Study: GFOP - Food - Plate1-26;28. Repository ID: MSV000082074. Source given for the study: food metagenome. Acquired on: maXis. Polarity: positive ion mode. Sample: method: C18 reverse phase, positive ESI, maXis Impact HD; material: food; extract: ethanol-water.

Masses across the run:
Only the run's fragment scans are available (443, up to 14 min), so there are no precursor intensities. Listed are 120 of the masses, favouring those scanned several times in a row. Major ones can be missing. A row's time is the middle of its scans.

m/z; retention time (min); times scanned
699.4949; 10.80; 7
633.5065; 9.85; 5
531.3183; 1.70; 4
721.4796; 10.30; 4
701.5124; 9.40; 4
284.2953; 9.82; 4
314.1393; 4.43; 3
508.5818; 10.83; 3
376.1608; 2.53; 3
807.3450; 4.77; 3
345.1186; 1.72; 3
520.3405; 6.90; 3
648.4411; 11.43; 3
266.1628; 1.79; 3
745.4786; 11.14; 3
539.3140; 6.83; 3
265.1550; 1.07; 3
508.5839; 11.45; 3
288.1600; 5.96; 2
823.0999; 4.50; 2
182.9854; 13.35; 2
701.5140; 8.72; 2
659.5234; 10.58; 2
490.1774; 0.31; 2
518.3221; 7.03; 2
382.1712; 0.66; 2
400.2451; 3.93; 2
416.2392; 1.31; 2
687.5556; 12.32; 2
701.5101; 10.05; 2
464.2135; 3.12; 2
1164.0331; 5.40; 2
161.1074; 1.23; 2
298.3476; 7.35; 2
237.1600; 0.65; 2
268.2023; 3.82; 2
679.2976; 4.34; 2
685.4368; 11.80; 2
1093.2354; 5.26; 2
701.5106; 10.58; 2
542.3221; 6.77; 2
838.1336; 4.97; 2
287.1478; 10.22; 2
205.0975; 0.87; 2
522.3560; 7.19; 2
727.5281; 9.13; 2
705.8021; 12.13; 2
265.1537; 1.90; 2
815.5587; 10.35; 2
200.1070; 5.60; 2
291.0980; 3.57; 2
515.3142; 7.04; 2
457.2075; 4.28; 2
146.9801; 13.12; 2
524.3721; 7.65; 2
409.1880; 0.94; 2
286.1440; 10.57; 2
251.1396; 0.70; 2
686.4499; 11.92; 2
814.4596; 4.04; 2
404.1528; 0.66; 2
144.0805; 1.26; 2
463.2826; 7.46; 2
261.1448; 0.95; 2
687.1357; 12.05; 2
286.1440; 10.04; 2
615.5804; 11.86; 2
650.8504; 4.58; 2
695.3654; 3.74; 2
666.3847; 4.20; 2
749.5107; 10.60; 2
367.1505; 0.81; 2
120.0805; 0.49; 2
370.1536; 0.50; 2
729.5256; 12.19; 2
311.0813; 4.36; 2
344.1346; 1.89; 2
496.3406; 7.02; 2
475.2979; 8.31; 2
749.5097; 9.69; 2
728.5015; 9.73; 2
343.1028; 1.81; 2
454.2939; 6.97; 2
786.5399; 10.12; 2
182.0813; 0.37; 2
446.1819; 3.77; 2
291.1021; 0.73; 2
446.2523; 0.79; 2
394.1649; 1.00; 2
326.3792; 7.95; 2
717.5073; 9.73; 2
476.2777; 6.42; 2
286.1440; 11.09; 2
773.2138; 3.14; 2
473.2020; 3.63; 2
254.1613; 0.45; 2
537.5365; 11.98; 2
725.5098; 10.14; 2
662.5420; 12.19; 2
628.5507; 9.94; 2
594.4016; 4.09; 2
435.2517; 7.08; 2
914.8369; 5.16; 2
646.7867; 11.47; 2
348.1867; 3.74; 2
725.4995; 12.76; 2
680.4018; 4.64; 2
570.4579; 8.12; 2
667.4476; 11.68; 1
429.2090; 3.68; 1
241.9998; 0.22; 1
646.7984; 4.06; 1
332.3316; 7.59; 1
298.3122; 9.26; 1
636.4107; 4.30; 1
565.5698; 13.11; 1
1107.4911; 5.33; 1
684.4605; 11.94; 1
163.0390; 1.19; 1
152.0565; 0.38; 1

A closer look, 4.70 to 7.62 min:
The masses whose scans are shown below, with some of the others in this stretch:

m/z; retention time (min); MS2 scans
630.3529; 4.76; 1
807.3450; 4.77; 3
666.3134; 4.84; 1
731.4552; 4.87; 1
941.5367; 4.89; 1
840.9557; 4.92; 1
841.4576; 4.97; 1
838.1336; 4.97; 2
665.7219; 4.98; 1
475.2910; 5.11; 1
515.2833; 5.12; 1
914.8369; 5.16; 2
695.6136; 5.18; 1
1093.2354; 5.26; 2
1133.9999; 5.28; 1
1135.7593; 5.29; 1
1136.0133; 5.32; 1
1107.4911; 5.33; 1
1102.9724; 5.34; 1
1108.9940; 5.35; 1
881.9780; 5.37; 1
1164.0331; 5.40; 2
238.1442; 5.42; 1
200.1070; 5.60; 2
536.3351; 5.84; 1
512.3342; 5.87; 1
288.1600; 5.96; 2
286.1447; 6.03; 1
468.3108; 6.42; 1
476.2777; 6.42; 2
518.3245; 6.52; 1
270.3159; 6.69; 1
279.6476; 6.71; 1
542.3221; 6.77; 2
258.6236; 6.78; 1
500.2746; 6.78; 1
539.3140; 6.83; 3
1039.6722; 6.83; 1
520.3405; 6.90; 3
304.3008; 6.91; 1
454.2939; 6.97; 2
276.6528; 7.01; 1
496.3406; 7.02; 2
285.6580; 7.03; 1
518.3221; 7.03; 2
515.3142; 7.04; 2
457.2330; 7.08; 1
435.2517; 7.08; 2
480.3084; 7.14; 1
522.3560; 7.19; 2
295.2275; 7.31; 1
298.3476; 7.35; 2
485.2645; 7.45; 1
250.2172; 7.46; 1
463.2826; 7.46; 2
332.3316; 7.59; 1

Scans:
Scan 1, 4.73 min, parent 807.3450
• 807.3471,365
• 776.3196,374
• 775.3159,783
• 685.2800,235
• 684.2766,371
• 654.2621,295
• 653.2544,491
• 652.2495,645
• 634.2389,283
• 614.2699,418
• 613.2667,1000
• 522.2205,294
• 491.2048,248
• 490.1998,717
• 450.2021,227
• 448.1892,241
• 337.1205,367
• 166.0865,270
Tentatively C=CC1=C(C)C(Cc2[nH]c(C3c4[nH]c(Cc5[nH]c(C=O)c(C)c5CCOC5OC(CO)C(O)C(O)C5O)c(C)c4C(=O)C3C(=O)OC)c(CCC(=O)O)c2C)NC1=O or a related isomer (C41H50N4O13, [M+H]+). Likely class: Tetrapyrroles and derivatives.
Annotated peaks:
  166.0865 C9H12NO2+
  448.1892 C30H26NO3+
  450.2021 C25H28N3O5+
  634.2389 C33H36N3O10+
  652.2495 C33H38N3O11+
  653.2544 C33H39N3O11+•
  654.2621 C33H40N3O11+
  685.2800 C34H43N3O12+•
  775.3159 C40H47N4O12+
  807.3471 C41H51N4O13+ precursor

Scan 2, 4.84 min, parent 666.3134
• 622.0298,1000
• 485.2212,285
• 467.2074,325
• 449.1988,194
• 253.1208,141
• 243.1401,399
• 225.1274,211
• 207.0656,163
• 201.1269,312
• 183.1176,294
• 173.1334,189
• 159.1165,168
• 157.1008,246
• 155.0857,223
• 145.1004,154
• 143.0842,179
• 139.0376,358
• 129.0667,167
The ion is C33H48NO13+.

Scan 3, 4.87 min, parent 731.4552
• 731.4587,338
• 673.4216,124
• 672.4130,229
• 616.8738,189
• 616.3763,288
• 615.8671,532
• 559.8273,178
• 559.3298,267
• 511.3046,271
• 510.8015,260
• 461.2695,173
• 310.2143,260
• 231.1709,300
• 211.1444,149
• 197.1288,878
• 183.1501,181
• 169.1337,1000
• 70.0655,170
Low-mass fragments fit 169.1337 C9H17N2O+, 70.0655 C4H8N+.

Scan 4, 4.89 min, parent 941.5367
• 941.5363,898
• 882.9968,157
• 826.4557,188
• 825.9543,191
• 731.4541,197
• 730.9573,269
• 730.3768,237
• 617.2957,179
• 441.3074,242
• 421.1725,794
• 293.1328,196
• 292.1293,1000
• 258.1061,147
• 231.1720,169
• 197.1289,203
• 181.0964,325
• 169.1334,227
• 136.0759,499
Low-mass fragments fit 169.1334 C9H17N2O+, 136.0759 C8H10NO+.

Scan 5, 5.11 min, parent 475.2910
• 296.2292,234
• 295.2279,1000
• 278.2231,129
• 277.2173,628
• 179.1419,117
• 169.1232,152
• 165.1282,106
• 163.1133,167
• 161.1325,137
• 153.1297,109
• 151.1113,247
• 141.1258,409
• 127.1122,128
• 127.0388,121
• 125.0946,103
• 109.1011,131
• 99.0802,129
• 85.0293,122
Losses from the precursor: C6H12O6 to 295.2279. Low-mass fragments fit 161.1325 C12H17+, 127.1122 C8H15O+, 127.0388 C6H7O3+, 109.1011 C8H13+.

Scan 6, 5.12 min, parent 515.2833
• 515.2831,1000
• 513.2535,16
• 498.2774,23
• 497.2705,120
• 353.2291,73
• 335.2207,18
Tentative composition C24H44NaO10+.
Annotated peaks:
  353.2291 C18H34NaO5+
  497.2705 C24H42NaO9+
  515.2831 C24H44NaO10+ precursor

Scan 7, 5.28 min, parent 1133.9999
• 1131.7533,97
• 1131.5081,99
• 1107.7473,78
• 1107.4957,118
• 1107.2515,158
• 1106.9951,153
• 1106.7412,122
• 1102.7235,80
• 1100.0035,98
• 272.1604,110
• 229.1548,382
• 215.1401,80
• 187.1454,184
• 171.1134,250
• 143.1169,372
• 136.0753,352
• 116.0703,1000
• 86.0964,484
Low-mass fragments fit 116.0703 C5H10NO2+, 86.0964 C5H12N+.

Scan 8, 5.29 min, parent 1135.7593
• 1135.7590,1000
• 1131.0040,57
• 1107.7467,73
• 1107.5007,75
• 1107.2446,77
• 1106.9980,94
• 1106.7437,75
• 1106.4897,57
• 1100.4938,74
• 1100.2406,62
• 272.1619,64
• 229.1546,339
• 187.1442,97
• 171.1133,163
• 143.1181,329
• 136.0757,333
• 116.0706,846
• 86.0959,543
Low-mass fragments fit 143.1181 C7H15N2O+, 136.0757 C8H10NO+, 116.0706 C5H10NO2+, 86.0959 C5H12N+.

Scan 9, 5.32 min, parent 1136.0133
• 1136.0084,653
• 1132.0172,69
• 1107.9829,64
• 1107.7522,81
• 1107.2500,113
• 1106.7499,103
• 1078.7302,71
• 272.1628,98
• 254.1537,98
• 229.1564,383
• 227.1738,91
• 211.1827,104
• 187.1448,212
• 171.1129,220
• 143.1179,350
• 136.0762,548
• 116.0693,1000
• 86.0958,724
Low-mass fragments fit 143.1179 C7H15N2O+, 136.0762 C8H10NO+, 86.0958 C5H12N+.

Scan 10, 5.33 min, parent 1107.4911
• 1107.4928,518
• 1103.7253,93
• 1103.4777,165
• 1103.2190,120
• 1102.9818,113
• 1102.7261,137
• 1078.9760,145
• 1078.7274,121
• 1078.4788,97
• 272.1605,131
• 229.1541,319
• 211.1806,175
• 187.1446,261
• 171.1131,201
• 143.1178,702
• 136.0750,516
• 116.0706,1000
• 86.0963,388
Low-mass fragments fit 143.1178 C7H15N2O+, 116.0706 C5H10NO2+, 86.0963 C5H12N+.

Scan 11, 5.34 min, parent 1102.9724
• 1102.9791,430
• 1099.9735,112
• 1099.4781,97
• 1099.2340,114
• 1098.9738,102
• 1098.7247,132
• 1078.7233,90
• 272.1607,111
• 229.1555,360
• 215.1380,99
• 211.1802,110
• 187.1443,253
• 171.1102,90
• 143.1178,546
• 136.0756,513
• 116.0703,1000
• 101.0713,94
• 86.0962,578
Low-mass fragments fit 143.1178 C7H15N2O+, 136.0756 C8H10NO+, 116.0703 C5H10NO2+, 101.0713 C4H9N2O+, 86.0962 C5H12N+.

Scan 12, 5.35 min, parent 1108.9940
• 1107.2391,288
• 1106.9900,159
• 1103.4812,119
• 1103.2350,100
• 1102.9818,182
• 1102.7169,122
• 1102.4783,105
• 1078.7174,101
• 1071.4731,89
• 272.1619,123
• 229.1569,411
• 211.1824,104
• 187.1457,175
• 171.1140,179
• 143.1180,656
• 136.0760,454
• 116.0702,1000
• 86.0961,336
Low-mass fragments fit 143.1180 C7H15N2O+, 136.0760 C8H10NO+, 116.0702 C5H10NO2+, 86.0961 C5H12N+.

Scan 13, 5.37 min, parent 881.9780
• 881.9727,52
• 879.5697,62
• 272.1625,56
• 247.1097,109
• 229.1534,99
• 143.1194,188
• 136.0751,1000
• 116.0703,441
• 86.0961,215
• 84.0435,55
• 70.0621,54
Low-mass fragments fit 116.0703 C5H10NO2+, 86.0961 C5H12N+, 84.0435 C4H6NO+.

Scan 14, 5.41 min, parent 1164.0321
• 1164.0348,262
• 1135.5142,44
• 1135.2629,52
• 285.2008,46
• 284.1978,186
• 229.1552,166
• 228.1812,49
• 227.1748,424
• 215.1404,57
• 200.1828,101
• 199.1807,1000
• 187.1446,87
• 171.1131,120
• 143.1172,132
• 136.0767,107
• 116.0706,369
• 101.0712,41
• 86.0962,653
Low-mass fragments fit 116.0706 C5H10NO2+, 86.0962 C5H12N+.

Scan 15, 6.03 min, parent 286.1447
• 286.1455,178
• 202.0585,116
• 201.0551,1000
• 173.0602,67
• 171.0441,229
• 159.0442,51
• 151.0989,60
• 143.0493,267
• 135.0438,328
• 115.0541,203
Neutral formula C17H19NO3 ([M+H]+); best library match Piperine, SMILES O=C(C=CC=Cc1ccc2c(c1)OCO2)N1CCCCC1. Compound class: Alkaloids and derivatives.
Annotated peaks:
  115.0541 C9H7+
  135.0438 C8H7O2+
  143.0493 C10H7O+
  159.0442 C10H7O2+
  171.0441 C11H7O2+
  173.0602 C11H9O2+
  201.0551 C12H9O3+
  286.1455 C17H20NO3+ precursor

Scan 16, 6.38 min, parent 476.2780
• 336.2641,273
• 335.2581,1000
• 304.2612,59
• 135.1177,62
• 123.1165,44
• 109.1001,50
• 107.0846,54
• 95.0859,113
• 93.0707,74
LPE 18:3, C23H42NO7P, [M+H]+; lysophosphatidylethanolamine by its class-specific fragments.
Annotated peaks:
  93.0707 C7H9+
  95.0859 C7H11+
  107.0846 C8H11+
  109.1001 C8H13+
  123.1165 C9H15+
  335.2581 C21H35O3+

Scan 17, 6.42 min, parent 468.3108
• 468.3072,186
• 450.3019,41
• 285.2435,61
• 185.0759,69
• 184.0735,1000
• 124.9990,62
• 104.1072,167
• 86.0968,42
Lipid: LPC 14:0 (C22H46NO7P, [M+H]+).
Annotated peaks:
  86.0968 C5H12N+
  104.1072 C5H14NO+
  124.9990 C2H6O4P+
  184.0735 C5H15NO4P+
  285.2435 C17H33O3+
  468.3072 C22H47NO7P+ precursor

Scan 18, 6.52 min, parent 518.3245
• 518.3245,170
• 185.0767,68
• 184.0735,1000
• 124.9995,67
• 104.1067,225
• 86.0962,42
Level 3: LPC 18:3 | C26H48NO7P | [M+H]+.
Annotated peaks:
  86.0962 C5H12N+
  104.1067 C5H14NO+
  124.9995 C2H6O4P+
  184.0735 C5H15NO4P+
  518.3245 C26H49NO7P+ precursor

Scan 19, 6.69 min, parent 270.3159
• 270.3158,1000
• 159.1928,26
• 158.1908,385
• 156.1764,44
[M]+ of C18H40N, probably Dimethyldioctylammonium, CCCCCCCC[N+](C)(C)CCCCCCCC. Likely class: Organonitrogen compounds.
Candidates for C18H40N [M]+, with the chance of each:
  Dimethyldioctylammonium, CCCCCCCC[N+](C)(C)CCCCCCCC: 0.83
  other: 0.17
Annotated peaks:
  158.1908 C10H24N+
  270.3158 C18H40N+ precursor

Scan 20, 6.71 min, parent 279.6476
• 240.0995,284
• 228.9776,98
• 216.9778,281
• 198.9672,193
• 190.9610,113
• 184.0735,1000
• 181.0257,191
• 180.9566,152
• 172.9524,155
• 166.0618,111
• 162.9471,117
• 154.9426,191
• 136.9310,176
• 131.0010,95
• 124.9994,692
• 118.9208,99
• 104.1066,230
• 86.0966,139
Unknown.

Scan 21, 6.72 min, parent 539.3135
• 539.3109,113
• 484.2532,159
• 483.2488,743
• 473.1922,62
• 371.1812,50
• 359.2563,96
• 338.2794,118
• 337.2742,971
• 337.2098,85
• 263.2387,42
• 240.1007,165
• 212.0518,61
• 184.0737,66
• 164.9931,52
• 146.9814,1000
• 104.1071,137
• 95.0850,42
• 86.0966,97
Losses from the precursor: C4H8 to 483.2488. Low-mass fragments fit 104.1071 C5H14NO+, 86.0966 C5H12N+.

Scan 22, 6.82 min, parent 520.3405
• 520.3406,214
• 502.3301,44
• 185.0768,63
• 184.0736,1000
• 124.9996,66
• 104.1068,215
lysophosphatidylcholine; LPC 18:2; C26H50NO7P; [M+H]+. The chain is known only by its carbons and double bonds.
Annotated peaks:
  104.1068 C5H14NO+
  124.9996 C2H6O4P+
  184.0736 C5H15NO4P+
  502.3301 C26H49NO6P+
  520.3406 C26H51NO7P+ precursor

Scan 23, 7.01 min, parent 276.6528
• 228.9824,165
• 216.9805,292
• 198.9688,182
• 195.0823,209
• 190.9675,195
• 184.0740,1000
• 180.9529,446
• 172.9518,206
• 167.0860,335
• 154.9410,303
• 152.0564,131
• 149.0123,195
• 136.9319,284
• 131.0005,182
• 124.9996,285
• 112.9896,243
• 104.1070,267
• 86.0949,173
Unassigned.

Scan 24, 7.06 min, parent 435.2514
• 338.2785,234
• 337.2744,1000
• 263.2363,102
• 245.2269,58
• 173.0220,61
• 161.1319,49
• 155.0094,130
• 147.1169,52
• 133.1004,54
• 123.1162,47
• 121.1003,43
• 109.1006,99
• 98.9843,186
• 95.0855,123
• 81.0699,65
A weak lead: LPA 18:2, C21H39O7P, [M+H]+.
Annotated peaks:
  81.0699 C6H9+
  95.0855 C7H11+
  98.9843 H4O4P+
  109.1006 C8H13+
  121.1003 C9H13+
  123.1162 C9H15+
  133.1004 C10H13+
  147.1169 C11H15+
  155.0094 C3H8O5P+
  161.1319 C12H17+
  245.2269 C18H29+
  263.2363 C18H31O+
  337.2744 C21H37O3+

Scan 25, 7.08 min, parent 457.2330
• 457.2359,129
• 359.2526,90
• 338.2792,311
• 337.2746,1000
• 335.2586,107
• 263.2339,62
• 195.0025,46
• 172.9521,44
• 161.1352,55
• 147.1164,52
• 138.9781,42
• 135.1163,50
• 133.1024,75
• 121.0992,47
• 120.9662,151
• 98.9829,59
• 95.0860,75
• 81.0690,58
Comes out with scan 24, and the two masses fit one molecule, C21H39O7P, as [M+H]+ there and [M+Na]+ here. So this ion is probably C21H39NaO7P+.

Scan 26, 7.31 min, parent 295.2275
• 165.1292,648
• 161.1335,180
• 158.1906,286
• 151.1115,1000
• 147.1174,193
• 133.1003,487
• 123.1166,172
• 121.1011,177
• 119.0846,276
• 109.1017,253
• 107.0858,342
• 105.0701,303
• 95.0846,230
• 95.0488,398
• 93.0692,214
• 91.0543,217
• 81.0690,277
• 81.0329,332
A weak lead: FA 18:3;O, C18H30O3, [M+H]+.
Annotated peaks:
  81.0329 C5H5O+
  81.0690 C6H9+
  91.0543 C7H7+
  93.0692 C7H9+
  95.0488 C6H7O+
  95.0846 C7H11+
  105.0701 C8H9+
  107.0858 C8H11+
  109.1017 C8H13+
  119.0846 C9H11+
  121.1011 C9H13+
  123.1166 C9H15+
  133.1003 C10H13+
  147.1174 C11H15+
  151.1115 C10H15O+

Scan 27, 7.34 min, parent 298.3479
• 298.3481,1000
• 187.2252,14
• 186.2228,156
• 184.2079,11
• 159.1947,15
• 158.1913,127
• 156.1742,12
The ion is C20H44N+. This scan alone may not settle the call.

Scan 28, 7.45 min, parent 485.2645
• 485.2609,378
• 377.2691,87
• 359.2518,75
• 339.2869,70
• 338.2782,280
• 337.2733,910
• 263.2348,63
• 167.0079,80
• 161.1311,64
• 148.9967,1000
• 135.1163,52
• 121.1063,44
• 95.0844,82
Tentatively CCCCCC=CCC=CCCCCCCCC(=O)OCC(O)COP(=O)(O)OCC or a related isomer (C23H43O7P, [M+Na]+). Likely class: Glycerophospholipids.
Candidates for C23H43O7P [M+Na]+, with the chance of each:
  CCCCCC=CCC=CCCCCCCCC(=O)OCC(O)COP(=O)(O)OCC: 0.35
  CCCCCC=CCC=CCCCCCCCC(=O)OCC(O)COP(=O)(OC)OC (in silico): 0.07
  other: 0.58
Annotated peaks:
  135.1163 C10H15+
  148.9967 C2H7NaO4P+
  167.0079 C2H9NaO5P+
  263.2348 C16H32NaO+
  337.2733 C21H37O3+
  339.2869 C19H40NaO3+
  377.2691 C23H37O4+
  485.2609 C23H43NaO7P+ precursor

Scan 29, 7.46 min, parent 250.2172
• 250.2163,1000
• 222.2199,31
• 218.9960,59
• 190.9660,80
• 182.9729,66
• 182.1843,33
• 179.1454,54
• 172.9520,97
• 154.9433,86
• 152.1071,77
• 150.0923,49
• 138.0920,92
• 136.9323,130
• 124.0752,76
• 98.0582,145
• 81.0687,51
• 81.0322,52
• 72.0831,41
The ion is C16H28NO+. This scan alone may not settle the call.

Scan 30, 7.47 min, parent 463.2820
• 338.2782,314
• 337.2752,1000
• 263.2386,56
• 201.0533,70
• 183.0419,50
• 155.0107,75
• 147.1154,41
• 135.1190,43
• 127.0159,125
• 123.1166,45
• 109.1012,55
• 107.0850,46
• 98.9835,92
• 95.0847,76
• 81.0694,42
Comes out with scan 28, and together they fit one molecule, C23H43O7P, as [M+Na]+ there and [M+H]+ here. The ion is then C23H44O7P+.

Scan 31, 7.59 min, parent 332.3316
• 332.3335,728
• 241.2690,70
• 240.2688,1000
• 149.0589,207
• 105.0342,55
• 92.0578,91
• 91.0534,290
Formula candidates: C23H42N+ 0.67. If C23H42N+: fragments: 240.2688 C16H34N+, 91.0534 C7H7+.

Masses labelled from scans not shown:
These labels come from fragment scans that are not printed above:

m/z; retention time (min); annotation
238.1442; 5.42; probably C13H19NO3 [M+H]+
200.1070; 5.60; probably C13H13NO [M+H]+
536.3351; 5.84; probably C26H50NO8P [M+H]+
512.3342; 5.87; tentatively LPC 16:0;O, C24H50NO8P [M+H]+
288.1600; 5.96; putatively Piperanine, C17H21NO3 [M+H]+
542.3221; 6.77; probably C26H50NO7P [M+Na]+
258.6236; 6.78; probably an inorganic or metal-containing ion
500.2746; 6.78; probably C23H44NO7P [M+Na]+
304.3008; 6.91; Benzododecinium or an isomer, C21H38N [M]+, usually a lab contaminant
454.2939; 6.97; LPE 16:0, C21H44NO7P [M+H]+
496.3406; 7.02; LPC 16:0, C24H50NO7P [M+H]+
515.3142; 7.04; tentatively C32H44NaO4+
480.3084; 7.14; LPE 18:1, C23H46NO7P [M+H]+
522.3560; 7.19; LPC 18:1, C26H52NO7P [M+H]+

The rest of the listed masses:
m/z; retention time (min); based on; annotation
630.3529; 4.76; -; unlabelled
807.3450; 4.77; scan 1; tentatively C=CC1=C(C)C(Cc2[nH]c(C3c4[nH]c(Cc5[nH]c(C=O)c(C)c5CCOC5OC(CO)C(O)C(O)C5O)c(C)c4C(=O)C3C(=O)OC)c(CCC(=O)O)c2C)NC1=O or an isomer, C41H50N4O13 [M+H]+
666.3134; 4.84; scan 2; probably C33H48NO13+
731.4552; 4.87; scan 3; unlabelled
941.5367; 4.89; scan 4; unlabelled
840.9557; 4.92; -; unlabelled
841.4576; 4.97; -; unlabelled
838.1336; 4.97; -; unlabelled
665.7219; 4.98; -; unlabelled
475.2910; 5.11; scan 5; unlabelled
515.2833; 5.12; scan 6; tentatively C24H44NaO10+
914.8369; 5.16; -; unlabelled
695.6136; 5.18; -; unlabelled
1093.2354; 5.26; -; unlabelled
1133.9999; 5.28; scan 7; unlabelled
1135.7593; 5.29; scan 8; unlabelled
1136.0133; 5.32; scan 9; unlabelled
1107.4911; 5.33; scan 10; unlabelled
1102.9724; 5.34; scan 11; unlabelled
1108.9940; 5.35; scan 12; unlabelled
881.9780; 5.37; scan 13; unlabelled
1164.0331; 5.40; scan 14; unlabelled
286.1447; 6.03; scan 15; putatively Piperine, C17H19NO3 [M+H]+
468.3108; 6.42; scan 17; LPC 14:0, C22H46NO7P [M+H]+
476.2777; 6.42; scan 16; LPE 18:3, C23H42NO7P [M+H]+
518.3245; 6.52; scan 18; LPC 18:3, C26H48NO7P [M+H]+
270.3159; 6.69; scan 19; likely Dimethyldioctylammonium, C18H40N [M]+, usually a lab contaminant
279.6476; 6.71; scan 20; unlabelled
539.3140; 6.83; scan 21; unlabelled
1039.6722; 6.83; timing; probably [2M+H]+ of the molecule that gives 520.3405 (LPC 18:2)
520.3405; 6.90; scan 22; LPC 18:2, C26H50NO7P [M+H]+
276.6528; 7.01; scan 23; unlabelled
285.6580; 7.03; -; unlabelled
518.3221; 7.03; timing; probably [M+Na]+ of the molecule that gives 496.3406 (LPC 16:0)
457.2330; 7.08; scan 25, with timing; probably [M+Na]+ of the molecule that gives 435.2517 (tentatively LPA 18:2)
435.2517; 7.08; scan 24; tentatively LPA 18:2, C21H39O7P [M+H]+
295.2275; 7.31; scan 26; tentatively FA 18:3;O, C18H30O3 [M+H]+
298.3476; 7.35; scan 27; probably C20H44N+
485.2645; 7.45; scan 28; tentatively CCCCCC=CCC=CCCCCCCCC(=O)OCC(O)COP(=O)(O)OCC or an isomer, C23H43O7P [M+Na]+
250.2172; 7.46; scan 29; probably C16H28NO+
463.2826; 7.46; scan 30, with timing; probably [M+H]+ of the molecule that gives 485.2645 (tentatively CCCCCC=CCC=CCCCCCCCC(=O)OCC(O)COP(=O)(O)OCC or an isomer)
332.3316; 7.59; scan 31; unlabelled

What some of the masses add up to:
- At 6.90 min, 2 masses probably come from one molecule, LPC 18:2 (C26H50NO7P): 520.3405 [M+H]+ and 1039.6722 [2M+H]+.
- At 7.02 min, 2 masses probably come from one molecule, LPC 16:0 (C24H50NO7P): 496.3406 [M+H]+ and 518.3221 [M+Na]+.
- At 7.08 min, 2 masses probably come from one molecule, tentatively LPA 18:2 (C21H39O7P): 435.2517 [M+H]+ and 457.2330 [M+Na]+.
- At 7.45 min, 2 masses probably come from one molecule, tentatively CCCCCC=CCC=CCCCCCCCC(=O)OCC(O)COP(=O)(O)OCC or an isomer (C23H43O7P): 485.2645 [M+Na]+ and 463.2826 [M+H]+.